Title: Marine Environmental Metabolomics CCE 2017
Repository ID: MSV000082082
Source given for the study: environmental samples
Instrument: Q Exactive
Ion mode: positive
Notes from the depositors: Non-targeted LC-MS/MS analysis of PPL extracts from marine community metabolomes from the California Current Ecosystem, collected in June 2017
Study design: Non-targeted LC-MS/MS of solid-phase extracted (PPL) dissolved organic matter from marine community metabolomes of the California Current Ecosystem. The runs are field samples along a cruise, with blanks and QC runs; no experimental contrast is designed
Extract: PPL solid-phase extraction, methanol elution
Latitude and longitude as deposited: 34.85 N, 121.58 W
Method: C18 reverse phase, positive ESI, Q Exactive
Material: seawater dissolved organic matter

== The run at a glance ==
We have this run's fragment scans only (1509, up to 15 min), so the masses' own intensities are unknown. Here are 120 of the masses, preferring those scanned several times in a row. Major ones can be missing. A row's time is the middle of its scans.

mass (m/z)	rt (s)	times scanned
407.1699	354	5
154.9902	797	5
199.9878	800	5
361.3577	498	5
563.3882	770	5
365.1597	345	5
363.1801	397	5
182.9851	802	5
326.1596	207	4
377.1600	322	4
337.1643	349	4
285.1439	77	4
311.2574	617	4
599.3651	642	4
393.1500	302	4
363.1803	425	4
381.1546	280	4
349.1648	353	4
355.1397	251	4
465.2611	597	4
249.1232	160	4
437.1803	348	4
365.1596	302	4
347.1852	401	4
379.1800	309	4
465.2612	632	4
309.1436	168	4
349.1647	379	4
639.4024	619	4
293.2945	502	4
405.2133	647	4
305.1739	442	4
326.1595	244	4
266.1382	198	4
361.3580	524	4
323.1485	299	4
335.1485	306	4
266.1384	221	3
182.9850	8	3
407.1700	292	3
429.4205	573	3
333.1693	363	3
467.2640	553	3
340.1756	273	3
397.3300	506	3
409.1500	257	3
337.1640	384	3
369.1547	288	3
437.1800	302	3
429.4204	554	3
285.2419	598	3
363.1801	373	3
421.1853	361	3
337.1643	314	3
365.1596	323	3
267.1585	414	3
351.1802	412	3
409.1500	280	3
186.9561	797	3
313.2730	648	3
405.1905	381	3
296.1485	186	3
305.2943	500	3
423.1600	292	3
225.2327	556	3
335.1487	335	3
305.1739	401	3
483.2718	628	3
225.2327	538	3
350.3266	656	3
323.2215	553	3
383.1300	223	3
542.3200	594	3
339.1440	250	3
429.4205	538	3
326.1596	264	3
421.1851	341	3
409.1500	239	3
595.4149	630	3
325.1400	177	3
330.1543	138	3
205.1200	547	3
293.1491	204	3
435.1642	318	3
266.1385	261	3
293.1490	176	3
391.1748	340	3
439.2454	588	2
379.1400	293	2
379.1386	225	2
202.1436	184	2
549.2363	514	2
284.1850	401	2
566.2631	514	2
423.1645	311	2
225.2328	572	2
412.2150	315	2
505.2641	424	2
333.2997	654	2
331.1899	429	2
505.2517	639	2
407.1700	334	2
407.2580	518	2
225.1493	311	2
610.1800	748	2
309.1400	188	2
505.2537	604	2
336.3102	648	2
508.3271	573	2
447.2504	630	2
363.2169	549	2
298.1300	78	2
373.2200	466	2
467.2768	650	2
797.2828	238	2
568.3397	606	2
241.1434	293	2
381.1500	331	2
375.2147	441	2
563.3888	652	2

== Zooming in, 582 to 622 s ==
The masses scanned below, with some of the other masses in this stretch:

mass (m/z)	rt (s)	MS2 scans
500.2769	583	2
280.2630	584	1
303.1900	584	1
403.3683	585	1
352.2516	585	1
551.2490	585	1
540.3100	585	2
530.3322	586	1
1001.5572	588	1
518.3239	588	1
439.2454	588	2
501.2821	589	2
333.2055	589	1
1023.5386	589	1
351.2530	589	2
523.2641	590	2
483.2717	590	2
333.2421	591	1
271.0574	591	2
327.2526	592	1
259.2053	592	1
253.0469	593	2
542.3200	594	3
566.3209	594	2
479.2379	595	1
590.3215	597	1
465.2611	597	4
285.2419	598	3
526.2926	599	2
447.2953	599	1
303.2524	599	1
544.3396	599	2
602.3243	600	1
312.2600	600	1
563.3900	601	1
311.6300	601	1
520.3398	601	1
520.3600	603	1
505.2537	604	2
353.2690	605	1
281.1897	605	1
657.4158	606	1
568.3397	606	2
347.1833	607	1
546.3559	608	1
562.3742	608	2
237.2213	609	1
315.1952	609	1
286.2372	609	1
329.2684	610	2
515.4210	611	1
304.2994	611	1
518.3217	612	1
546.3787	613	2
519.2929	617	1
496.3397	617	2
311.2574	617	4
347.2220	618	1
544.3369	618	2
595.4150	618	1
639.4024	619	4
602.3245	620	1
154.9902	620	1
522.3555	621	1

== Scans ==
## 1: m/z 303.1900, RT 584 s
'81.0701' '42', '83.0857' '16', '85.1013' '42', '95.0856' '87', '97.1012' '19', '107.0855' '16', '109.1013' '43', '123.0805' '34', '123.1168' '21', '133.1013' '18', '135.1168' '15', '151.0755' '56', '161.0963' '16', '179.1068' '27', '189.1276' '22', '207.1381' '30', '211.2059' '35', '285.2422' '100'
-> By mass alone: 135.1168 C10H15+, 123.1168 C9H15+, 123.0805 C8H11O+, 109.1013 C8H13+, 107.0855 C8H11+, 97.1012 C7H13+, 95.0856 C7H11+, 85.1013 C6H13+, 83.0857 C6H11+, 81.0701 C6H9+. No formula scored well. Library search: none.

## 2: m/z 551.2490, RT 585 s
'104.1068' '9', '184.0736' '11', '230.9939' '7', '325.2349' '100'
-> Probably SQMG 14:0, C23H44O11S, as [M+Na]+.
Peaks:
  325.2349 C17H34NaO4+
  230.9939 C6H8NaO6S+

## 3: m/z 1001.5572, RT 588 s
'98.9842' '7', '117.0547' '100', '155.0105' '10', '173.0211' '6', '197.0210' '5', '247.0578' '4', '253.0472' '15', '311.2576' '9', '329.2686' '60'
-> A weak lead: LPG 16:0;O, C22H45O10P, [2M+H]+. Another ion of the same compound would help confirm this.
Peaks:
  329.2686 C19H37O4+
  311.2576 C19H35O3+
  253.0472 C8H14O7P+
  247.0578 C6H16O8P+
  197.0210 C5H10O6P+
  173.0211 C3H10O6P+
  155.0105 C3H8O5P+
  117.0547 C5H9O3+
  98.9842 H4O4P+

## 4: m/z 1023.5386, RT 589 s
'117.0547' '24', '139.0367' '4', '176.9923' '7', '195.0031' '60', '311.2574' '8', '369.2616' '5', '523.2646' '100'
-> Elutes with scan 3, and together they fit one molecule, C22H45O10P, as [2M+H]+ there and [2M+Na]+ here. So this ion is probably C44H90NaO20P2+.

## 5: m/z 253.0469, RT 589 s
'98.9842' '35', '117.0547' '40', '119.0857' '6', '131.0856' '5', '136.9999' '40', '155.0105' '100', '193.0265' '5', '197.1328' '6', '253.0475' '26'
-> By mass alone: 117.0547 C5H9O3+. Ranked ion formulas (unconfirmed): C8H14O7P+ 0.48; C13H10NaO4+ 0.11. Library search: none.

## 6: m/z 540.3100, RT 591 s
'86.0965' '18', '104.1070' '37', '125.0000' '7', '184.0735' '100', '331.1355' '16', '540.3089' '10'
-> Ranked ion formulas (unconfirmed): C28H47NO7P+ 0.53. If right, neutral C28H46NO7P, [M+H]+. If C28H47NO7P+: peaks explained: 184.0735 C5H15NO4P+, 125.0000 C2H6O4P+, 104.1070 C5H14NO+, 86.0965 C5H12N+. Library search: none.

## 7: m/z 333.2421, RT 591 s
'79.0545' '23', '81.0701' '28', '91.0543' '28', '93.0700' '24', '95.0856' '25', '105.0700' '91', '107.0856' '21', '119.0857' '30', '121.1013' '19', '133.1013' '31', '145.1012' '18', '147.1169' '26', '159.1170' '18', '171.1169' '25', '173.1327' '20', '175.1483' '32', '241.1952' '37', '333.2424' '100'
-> Composition C21H33O3+; not identified further.
Peaks:
  333.2424 precursor
  241.1952 C18H25+ (C3H8O3 lost)
  175.1483 C13H19+ (C8H14O3 lost)
  173.1327 C13H17+ (C8H16O3 lost)
  171.1169 C13H15+ (C8H18O3 lost)
  159.1170 C12H15+ (C9H18O3 lost)
  147.1169 C11H15+ (C10H18O3 lost)
  119.0857 C9H11+
  107.0856 C8H11+
  105.0700 C8H9+
  95.0856 C7H11+
  93.0700 C7H9+
  91.0543 C7H7+
  81.0701 C6H9+
  79.0545 C6H7+

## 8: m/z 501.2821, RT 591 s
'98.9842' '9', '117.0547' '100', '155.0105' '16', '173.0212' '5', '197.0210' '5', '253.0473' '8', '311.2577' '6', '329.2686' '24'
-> Appears at about the same time as scan 3, and together they fit one molecule, C22H45O10P, as [2M+H]+ there and [M+H]+ here. A weak lead: LPG 16:0;O, C22H45O10P, [M+H]+.
Peaks:
  329.2686 C19H37O4+ (C3H9O6P lost)
  311.2577 C19H35O3+
  253.0473 C8H14O7P+
  197.0210 C5H10O6P+
  173.0212 C3H10O6P+
  155.0105 C3H8O5P+
  117.0547 C5H9O3+
  98.9842 H4O4P+

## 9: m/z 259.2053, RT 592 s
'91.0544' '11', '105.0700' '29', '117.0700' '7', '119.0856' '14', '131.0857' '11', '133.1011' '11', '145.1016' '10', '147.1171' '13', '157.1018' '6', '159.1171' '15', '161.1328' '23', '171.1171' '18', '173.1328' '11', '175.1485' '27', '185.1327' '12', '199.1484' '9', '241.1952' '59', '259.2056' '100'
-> Composition C18H27O+; not identified further. Likely class: Fatty Acyls.
Peaks:
  259.2056 precursor
  241.1952 C18H25+ (H2O lost)
  199.1484 C15H19+ (C3H8O lost)
  185.1327 C14H17+ (C4H10O lost)
  175.1485 C13H19+ (C5H8O lost)
  173.1328 C13H17+ (C5H10O lost)
  171.1171 C13H15+ (C5H12O lost)
  161.1328 C12H17+ (C6H10O lost)
  159.1171 C12H15+ (C6H12O lost)
  157.1018 C12H13+ (C6H14O lost)
  147.1171 C11H15+ (C7H12O lost)
  131.0857 C10H11+ (C8H16O lost)
  119.0856 C9H11+ (C9H16O lost)
  117.0700 C9H9+ (C9H18O lost)
  105.0700 C8H9+ (C10H18O lost)
  91.0544 C7H7+ (C11H20O lost)

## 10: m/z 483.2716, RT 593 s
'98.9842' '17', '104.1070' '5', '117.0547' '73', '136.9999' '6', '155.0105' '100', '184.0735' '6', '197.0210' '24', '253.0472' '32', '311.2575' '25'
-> [M+H]+ of LPG 16:1, C22H43O9P.
Peaks:
  311.2575 C19H35O3+ (C3H9O6P lost)
  253.0472 C8H14O7P+
  197.0210 C5H10O6P+
  155.0105 C3H8O5P+
  136.9999 C3H6O4P+
  117.0547 C5H9O3+
  98.9842 H4O4P+

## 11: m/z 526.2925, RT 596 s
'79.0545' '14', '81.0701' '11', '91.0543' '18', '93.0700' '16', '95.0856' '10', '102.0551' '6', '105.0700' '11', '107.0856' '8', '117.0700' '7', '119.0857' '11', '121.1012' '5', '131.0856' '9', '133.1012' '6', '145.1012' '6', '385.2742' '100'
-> LPE 22:6, C27H44NO7P, [M+H]+; lysophosphatidylethanolamine by its class-specific fragments.
Peaks:
  385.2742 C25H37O3+ (C2H8NO4P lost)
  131.0856 C10H11+
  119.0857 C9H11+
  117.0700 C9H9+
  107.0856 C8H11+
  105.0700 C8H9+
  102.0551 C4H8NO2+
  95.0856 C7H11+
  93.0700 C7H9+
  91.0543 C7H7+
  81.0701 C6H9+
  79.0545 C6H7+

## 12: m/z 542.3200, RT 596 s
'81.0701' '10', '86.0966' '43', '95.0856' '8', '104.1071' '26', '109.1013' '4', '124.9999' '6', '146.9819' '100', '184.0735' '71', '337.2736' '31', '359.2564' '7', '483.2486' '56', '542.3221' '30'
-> Likely formula C26H50NO7P ([M+Na]+, ion C26H50NNaO7P+). Likely class: Glycerophospholipids.
Peaks:
  542.3221 precursor
  483.2486 C23H41NaO7P+ (C3H9N lost)
  359.2564 C21H36NaO3+ (C5H14NO4P lost)
  337.2736 C21H37O3+
  146.9819 C2H5NaO4P+
  109.1013 C8H13+
  104.1071 C5H14NO+
  95.0856 C7H11+
  86.0966 C5H12N+
  81.0701 C6H9+

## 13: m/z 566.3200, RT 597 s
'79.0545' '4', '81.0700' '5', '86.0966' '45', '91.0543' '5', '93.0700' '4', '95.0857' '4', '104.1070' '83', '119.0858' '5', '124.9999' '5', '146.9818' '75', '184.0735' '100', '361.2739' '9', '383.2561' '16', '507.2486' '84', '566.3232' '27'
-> Composition C28H50NNaO7P+; not identified further. Likely class: Glycerophospholipids.
Peaks:
  566.3232 precursor
  507.2486 C25H41NaO7P+ (C3H9N lost)
  361.2739 C23H37O3+
  146.9818 C2H5NaO4P+
  119.0858 C9H11+
  104.1070 C5H14NO+
  95.0857 C7H11+
  93.0700 C7H9+
  91.0543 C7H7+
  86.0966 C5H12N+
  81.0700 C6H9+
  79.0545 C6H7+

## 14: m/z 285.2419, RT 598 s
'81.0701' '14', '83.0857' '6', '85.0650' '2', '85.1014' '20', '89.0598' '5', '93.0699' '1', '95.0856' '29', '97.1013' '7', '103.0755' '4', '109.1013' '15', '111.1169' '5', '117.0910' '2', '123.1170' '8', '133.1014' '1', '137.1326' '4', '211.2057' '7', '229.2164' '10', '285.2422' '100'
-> Composition C17H33O3+; not identified further. May be an in-source fragment.
Peaks:
  285.2422 precursor
  229.2164 C14H29O2+ (C3H4O lost)
  211.2057 C14H27O+ (C3H6O2 lost)
  137.1326 C10H17+ (C7H16O3 lost)
  123.1170 C9H15+ (C8H18O3 lost)
  117.0910 C6H13O2+ (C11H20O lost)
  111.1169 C8H15+ (C9H18O3 lost)
  109.1013 C8H13+ (C9H20O3 lost)
  103.0755 C5H11O2+ (C12H22O lost)
  97.1013 C7H13+ (C10H20O3 lost)
  95.0856 C7H11+ (C10H22O3 lost)
  93.0699 C7H9+
  85.1014 C6H13+
  85.0650 C5H9O+
  83.0857 C6H11+
  81.0701 C6H9+

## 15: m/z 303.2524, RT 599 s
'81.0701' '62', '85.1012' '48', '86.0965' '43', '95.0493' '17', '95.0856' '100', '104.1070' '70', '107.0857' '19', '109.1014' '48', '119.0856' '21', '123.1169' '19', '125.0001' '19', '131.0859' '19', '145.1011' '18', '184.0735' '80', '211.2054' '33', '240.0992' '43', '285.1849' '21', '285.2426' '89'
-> Mass differences fit H2O to 285.2426. By mass alone: 95.0856 C7H11+, 95.0493 C6H7O+, 86.0965 C5H12N+, 85.1012 C6H13+, 81.0701 C6H9+. No formula scored well. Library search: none.

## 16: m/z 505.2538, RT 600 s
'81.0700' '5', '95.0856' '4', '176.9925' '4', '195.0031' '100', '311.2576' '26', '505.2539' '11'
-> Likely formula C22H43O9P ([M+Na]+, ion C22H43NaO9P+). Likely class: Glycerophospholipids.
Peaks:
  505.2539 precursor
  311.2576 C19H35O3+ (C3H8NaO6P lost)
  195.0031 C3H9NaO6P+
  176.9925 C3H7NaO5P+
  95.0856 C7H11+
  81.0700 C6H9+

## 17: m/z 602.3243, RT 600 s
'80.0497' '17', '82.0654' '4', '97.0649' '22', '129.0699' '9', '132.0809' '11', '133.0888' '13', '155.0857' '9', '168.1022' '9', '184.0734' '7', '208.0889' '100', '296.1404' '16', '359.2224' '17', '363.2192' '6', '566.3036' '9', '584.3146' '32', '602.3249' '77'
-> Mass differences fit H2O to 584.3146. Ranked ion formulas (unconfirmed): C33H49NO7P+ 0.85. If right, neutral C33H48NO7P, [M+H]+. If C33H49NO7P+: fragment formulas: 584.3146 C33H47NO6P+, 566.3036 C33H45NO5P+, 359.2224 C22H31O4+, 296.1404 C15H23NO3P+, 184.0734 C5H15NO4P+, 168.1022 C9H14NO2+, 155.0857 C12H11+, 132.0809 C9H10N+, 129.0699 C10H9+, 97.0649 C6H9O+, 82.0654 C5H8N+, 80.0497 C5H6N+. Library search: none.

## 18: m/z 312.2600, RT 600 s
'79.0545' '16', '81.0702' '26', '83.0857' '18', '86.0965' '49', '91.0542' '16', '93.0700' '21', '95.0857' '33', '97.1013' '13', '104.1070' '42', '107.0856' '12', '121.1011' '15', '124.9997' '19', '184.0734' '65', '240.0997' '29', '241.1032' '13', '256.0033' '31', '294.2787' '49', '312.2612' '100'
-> By mass alone: 107.0856 C8H11+, 104.1070 C5H14NO+, 97.1013 C7H13+, 95.0857 C7H11+, 93.0700 C7H9+, 91.0542 C7H7+, 86.0965 C5H12N+, 83.0857 C6H11+, 81.0702 C6H9+, 79.0545 C6H7+. Possible markers: 104.1070 (choline), 91.0542 (benzyl or tropylium). No formula scored well. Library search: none.

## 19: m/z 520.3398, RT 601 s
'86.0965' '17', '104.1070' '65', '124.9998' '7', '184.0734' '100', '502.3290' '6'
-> lysophosphatidylcholine; LPC 18:2; C26H50NO7P; [M+H]+.
Peaks:
  502.3290 C26H49NO6P+ (H2O lost)
  184.0734 C5H15NO4P+
  124.9998 C2H6O4P+
  104.1070 C5H14NO+
  86.0965 C5H12N+

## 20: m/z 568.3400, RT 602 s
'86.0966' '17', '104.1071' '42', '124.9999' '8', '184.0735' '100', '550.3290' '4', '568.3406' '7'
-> Fragments are those of a lysophosphatidylcholine. Mass fits LPC 22:6, C30H50NO7P, as [M+H]+. Double-bond position and branching are not determined.
Peaks:
  568.3406 precursor
  550.3290 C30H49NO6P+ (H2O lost)
  184.0735 C5H15NO4P+
  124.9999 C2H6O4P+
  104.1071 C5H14NO+
  86.0966 C5H12N+

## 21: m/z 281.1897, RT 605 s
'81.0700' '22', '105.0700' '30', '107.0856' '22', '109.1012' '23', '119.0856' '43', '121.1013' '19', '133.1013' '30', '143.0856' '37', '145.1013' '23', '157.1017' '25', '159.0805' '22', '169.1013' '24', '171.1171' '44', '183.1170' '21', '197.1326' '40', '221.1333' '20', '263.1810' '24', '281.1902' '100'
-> Composition C20H25O+; not identified further.
Peaks:
  281.1902 precursor
  221.1333 C17H17+ (C3H8O lost)
  197.1326 C15H17+ (C5H8O lost)
  183.1170 C14H15+ (C6H10O lost)
  171.1171 C13H15+ (C7H10O lost)
  169.1013 C13H13+ (C7H12O lost)
  159.0805 C11H11O+ (C9H14 lost)
  157.1017 C12H13+ (C8H12O lost)
  143.0856 C11H11+ (C9H14O lost)
  119.0856 C9H11+ (C11H14O lost)
  109.1012 C8H13+ (C12H12O lost)
  107.0856 C8H11+ (C12H14O lost)
  105.0700 C8H9+ (C12H16O lost)
  81.0700 C6H9+

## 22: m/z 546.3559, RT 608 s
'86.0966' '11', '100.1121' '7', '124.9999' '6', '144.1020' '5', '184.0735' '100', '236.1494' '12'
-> Lipid: LPC 20:3 (C28H52NO7P, [M+H]+).
Peaks:
  184.0735 C5H15NO4P+
  144.1020 C7H14NO2+
  124.9999 C2H6O4P+
  100.1121 C6H14N+
  86.0966 C5H12N+

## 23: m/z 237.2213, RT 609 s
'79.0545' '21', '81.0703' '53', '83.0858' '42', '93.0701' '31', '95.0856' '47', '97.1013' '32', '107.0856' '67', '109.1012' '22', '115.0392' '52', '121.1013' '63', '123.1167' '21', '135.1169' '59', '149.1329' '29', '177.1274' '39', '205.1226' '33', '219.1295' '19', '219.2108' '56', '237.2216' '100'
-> Composition C16H29O+; not identified further. May be an in-source fragment.
Peaks:
  237.2216 precursor
  219.2108 C16H27+ (H2O lost)
  149.1329 C11H17+ (C5H12O lost)
  135.1169 C10H15+ (C6H14O lost)
  123.1167 C9H15+ (C7H14O lost)
  109.1012 C8H13+ (C8H16O lost)
  107.0856 C8H11+ (C8H18O lost)
  97.1013 C7H13+ (C9H16O lost)
  95.0856 C7H11+ (C9H18O lost)
  93.0701 C7H9+ (C9H20O lost)
  83.0858 C6H11+ (C10H18O lost)
  81.0703 C6H9+ (C10H20O lost)
  79.0545 C6H7+ (C10H22O lost)

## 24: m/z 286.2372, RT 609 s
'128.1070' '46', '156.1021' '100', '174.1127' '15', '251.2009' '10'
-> Likely formula C16H31NO3 ([M+H]+, ion C16H32NO3+).
Peaks:
  251.2009 C16H27O2+ (H2O + NH3 lost)
  174.1127 C8H16NO3+ (C8H16 lost)
  156.1021 C8H14NO2+ (C8H18O lost)
  128.1070 C7H14NO+ (C9H18O2 lost)

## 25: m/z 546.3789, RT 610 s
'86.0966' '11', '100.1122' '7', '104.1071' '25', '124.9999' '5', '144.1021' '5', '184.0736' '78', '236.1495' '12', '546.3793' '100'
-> lyso-DGTS or lyso-DGTA betaine lipid; LDGTS 22:6; C32H51NO6; [M+H]+.
Peaks:
  546.3793 precursor
  236.1495 C10H22NO5+
  144.1021 C7H14NO2+
  100.1122 C6H14N+

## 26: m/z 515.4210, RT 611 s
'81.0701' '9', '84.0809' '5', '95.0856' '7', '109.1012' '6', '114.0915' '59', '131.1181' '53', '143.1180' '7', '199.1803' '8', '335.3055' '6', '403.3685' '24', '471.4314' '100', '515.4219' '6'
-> Likely formula C32H54N2O3 ([M+H]+, ion C32H55N2O3+). Likely class: Prenol lipids.
Peaks:
  515.4219 precursor
  471.4314 C31H55N2O+ (CO2 lost)
  403.3685 C26H47N2O+ (C6H8O2 lost)
  335.3055 C21H39N2O+ (C11H16O2 lost)
  199.1803 C11H23N2O+
  143.1180 C7H15N2O+
  131.1181 C6H15N2O+
  114.0915 C6H12NO+
  109.1012 C8H13+
  95.0856 C7H11+
  84.0809 C5H10N+
  81.0701 C6H9+

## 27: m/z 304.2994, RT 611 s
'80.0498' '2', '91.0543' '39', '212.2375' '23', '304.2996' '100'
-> Composition C21H38N+; not identified further. Likely class: Benzene and substituted derivatives.
Peaks:
  304.2996 precursor
  212.2375 C14H30N+ (C7H8 lost)
  91.0543 C7H7+
  80.0498 C5H6N+

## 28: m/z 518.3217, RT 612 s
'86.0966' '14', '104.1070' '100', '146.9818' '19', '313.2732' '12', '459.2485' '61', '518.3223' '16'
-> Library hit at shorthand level: LPC 16:0 | C24H50NO7P | [M+Na]+. (lysophosphatidylcholine).
Peaks:
  518.3223 precursor
  459.2485 C21H41NaO7P+ (C3H9N lost)
  313.2732 C19H37O3+
  146.9818 C2H5NaO4P+
  104.1070 C5H14NO+
  86.0966 C5H12N+

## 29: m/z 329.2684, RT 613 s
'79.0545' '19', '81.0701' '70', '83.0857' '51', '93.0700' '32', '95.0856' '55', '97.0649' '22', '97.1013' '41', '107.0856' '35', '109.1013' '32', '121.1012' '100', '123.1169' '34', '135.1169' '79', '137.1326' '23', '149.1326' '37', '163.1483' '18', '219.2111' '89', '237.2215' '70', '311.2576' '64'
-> Composition C19H37O4+; not identified further. Likely class: Glycerolipids.
Peaks:
  311.2576 C19H35O3+ (H2O lost)
  237.2215 C16H29O+ (C3H8O3 lost)
  219.2111 C16H27+
  163.1483 C12H19+
  149.1326 C11H17+
  137.1326 C10H17+ (C9H20O4 lost)
  135.1169 C10H15+
  123.1169 C9H15+
  109.1013 C8H13+
  107.0856 C8H11+
  97.1013 C7H13+
  97.0649 C6H9O+
  95.0856 C7H11+
  93.0700 C7H9+
  83.0857 C6H11+
  81.0701 C6H9+
  79.0545 C6H7+

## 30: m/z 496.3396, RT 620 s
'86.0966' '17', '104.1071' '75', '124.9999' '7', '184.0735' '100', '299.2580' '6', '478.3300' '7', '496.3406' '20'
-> Elutes with scan 28, and the two masses fit one molecule, C24H50NO7P, as [M+Na]+ there and [M+H]+ here. Fragments are those of a lysophosphatidylcholine. Mass fits LPC 16:0, C24H50NO7P, as [M+H]+.
Peaks:
  496.3406 precursor
  478.3300 C24H49NO6P+ (H2O lost)
  299.2580 C18H35O3+ (C6H16NO4P lost)
  184.0735 C5H15NO4P+
  124.9999 C2H6O4P+
  104.1071 C5H14NO+
  86.0966 C5H12N+

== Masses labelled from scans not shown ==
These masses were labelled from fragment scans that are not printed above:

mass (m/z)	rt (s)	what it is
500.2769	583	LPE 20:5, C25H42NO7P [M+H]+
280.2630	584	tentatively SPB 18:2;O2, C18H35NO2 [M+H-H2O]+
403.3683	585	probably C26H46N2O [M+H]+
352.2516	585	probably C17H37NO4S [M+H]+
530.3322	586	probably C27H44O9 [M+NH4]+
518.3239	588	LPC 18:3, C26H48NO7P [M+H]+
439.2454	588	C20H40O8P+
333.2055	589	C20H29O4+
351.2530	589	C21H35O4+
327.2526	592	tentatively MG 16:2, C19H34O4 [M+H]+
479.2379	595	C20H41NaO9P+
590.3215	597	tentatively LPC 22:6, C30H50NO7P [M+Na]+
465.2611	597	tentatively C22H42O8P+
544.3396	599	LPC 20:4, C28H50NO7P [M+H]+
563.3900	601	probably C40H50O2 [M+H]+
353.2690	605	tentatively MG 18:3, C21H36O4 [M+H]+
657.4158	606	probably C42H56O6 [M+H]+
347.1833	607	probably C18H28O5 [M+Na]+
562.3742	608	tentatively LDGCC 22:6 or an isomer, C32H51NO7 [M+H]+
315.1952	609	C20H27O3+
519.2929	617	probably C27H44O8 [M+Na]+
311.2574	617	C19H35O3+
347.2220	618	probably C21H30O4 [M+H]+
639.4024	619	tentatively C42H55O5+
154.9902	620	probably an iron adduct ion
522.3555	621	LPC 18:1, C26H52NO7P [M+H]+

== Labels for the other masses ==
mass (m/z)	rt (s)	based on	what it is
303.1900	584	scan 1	unassigned
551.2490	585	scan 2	likely SQMG 14:0, C23H44O11S [M+Na]+
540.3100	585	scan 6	unassigned
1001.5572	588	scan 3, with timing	probably [2M+H]+ of the molecule that gives 501.2821 (tentatively LPG 16:0;O)
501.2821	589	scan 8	tentatively LPG 16:0;O, C22H45O10P [M+H]+
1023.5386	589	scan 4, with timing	probably [2M+Na]+ of the molecule that gives 501.2821 (tentatively LPG 16:0;O)
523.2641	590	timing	probably [M+Na]+ of the molecule that gives 501.2821 (tentatively LPG 16:0;O)
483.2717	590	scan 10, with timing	LPG 16:1, C22H43O9P [M+H]+, though it may just be [M+H-H2O]+ of the molecule that gives 501.2821 (tentatively LPG 16:0;O)
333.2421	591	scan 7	C21H33O3+
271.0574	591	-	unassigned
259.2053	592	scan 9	C18H27O+
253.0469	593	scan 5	unassigned
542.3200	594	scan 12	probably C26H50NO7P [M+Na]+
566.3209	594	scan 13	C28H50NNaO7P+
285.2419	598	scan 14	C17H33O3+
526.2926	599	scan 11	LPE 22:6, C27H44NO7P [M+H]+
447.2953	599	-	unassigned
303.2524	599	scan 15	unassigned
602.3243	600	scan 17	unassigned
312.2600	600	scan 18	unassigned
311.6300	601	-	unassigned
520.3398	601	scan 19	LPC 18:2, C26H50NO7P [M+H]+
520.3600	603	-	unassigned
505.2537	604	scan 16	probably C22H43O9P [M+Na]+
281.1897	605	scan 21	C20H25O+
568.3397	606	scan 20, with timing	LPC 22:6, C30H50NO7P [M+H]+, though it may just be [M+Na]+ of the molecule that gives 546.3559 (LPC 20:3)
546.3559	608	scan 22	LPC 20:3, C28H52NO7P [M+H]+
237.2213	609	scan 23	C16H29O+
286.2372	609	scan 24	probably C16H31NO3 [M+H]+
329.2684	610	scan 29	C19H37O4+
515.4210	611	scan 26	probably C32H54N2O3 [M+H]+
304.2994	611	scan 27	C21H38N+
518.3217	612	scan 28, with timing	probably [M+Na]+ of the molecule that gives 496.3397 (LPC 16:0)
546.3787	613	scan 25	LDGTS 22:6, C32H51NO6 [M+H]+
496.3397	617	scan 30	LPC 16:0, C24H50NO7P [M+H]+
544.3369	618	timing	probably [M+Na]+ of the molecule that gives 522.3555 (LPC 18:1)
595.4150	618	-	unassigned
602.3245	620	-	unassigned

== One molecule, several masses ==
- At 589 s, 4 masses probably come from one molecule, tentatively LPG 16:0;O (C22H45O10P): 501.2821 [M+H]+, 523.2641 [M+Na]+, 1001.5572 [2M+H]+ and 1023.5386 [2M+Na]+.
- At 617 s, 2 masses probably come from one molecule, LPC 16:0 (C24H50NO7P): 496.3397 [M+H]+ and 518.3217 [M+Na]+.
- At 621 s, 2 masses probably come from one molecule, LPC 18:1 (C26H52NO7P): 522.3555 [M+H]+ and 544.3369 [M+Na]+.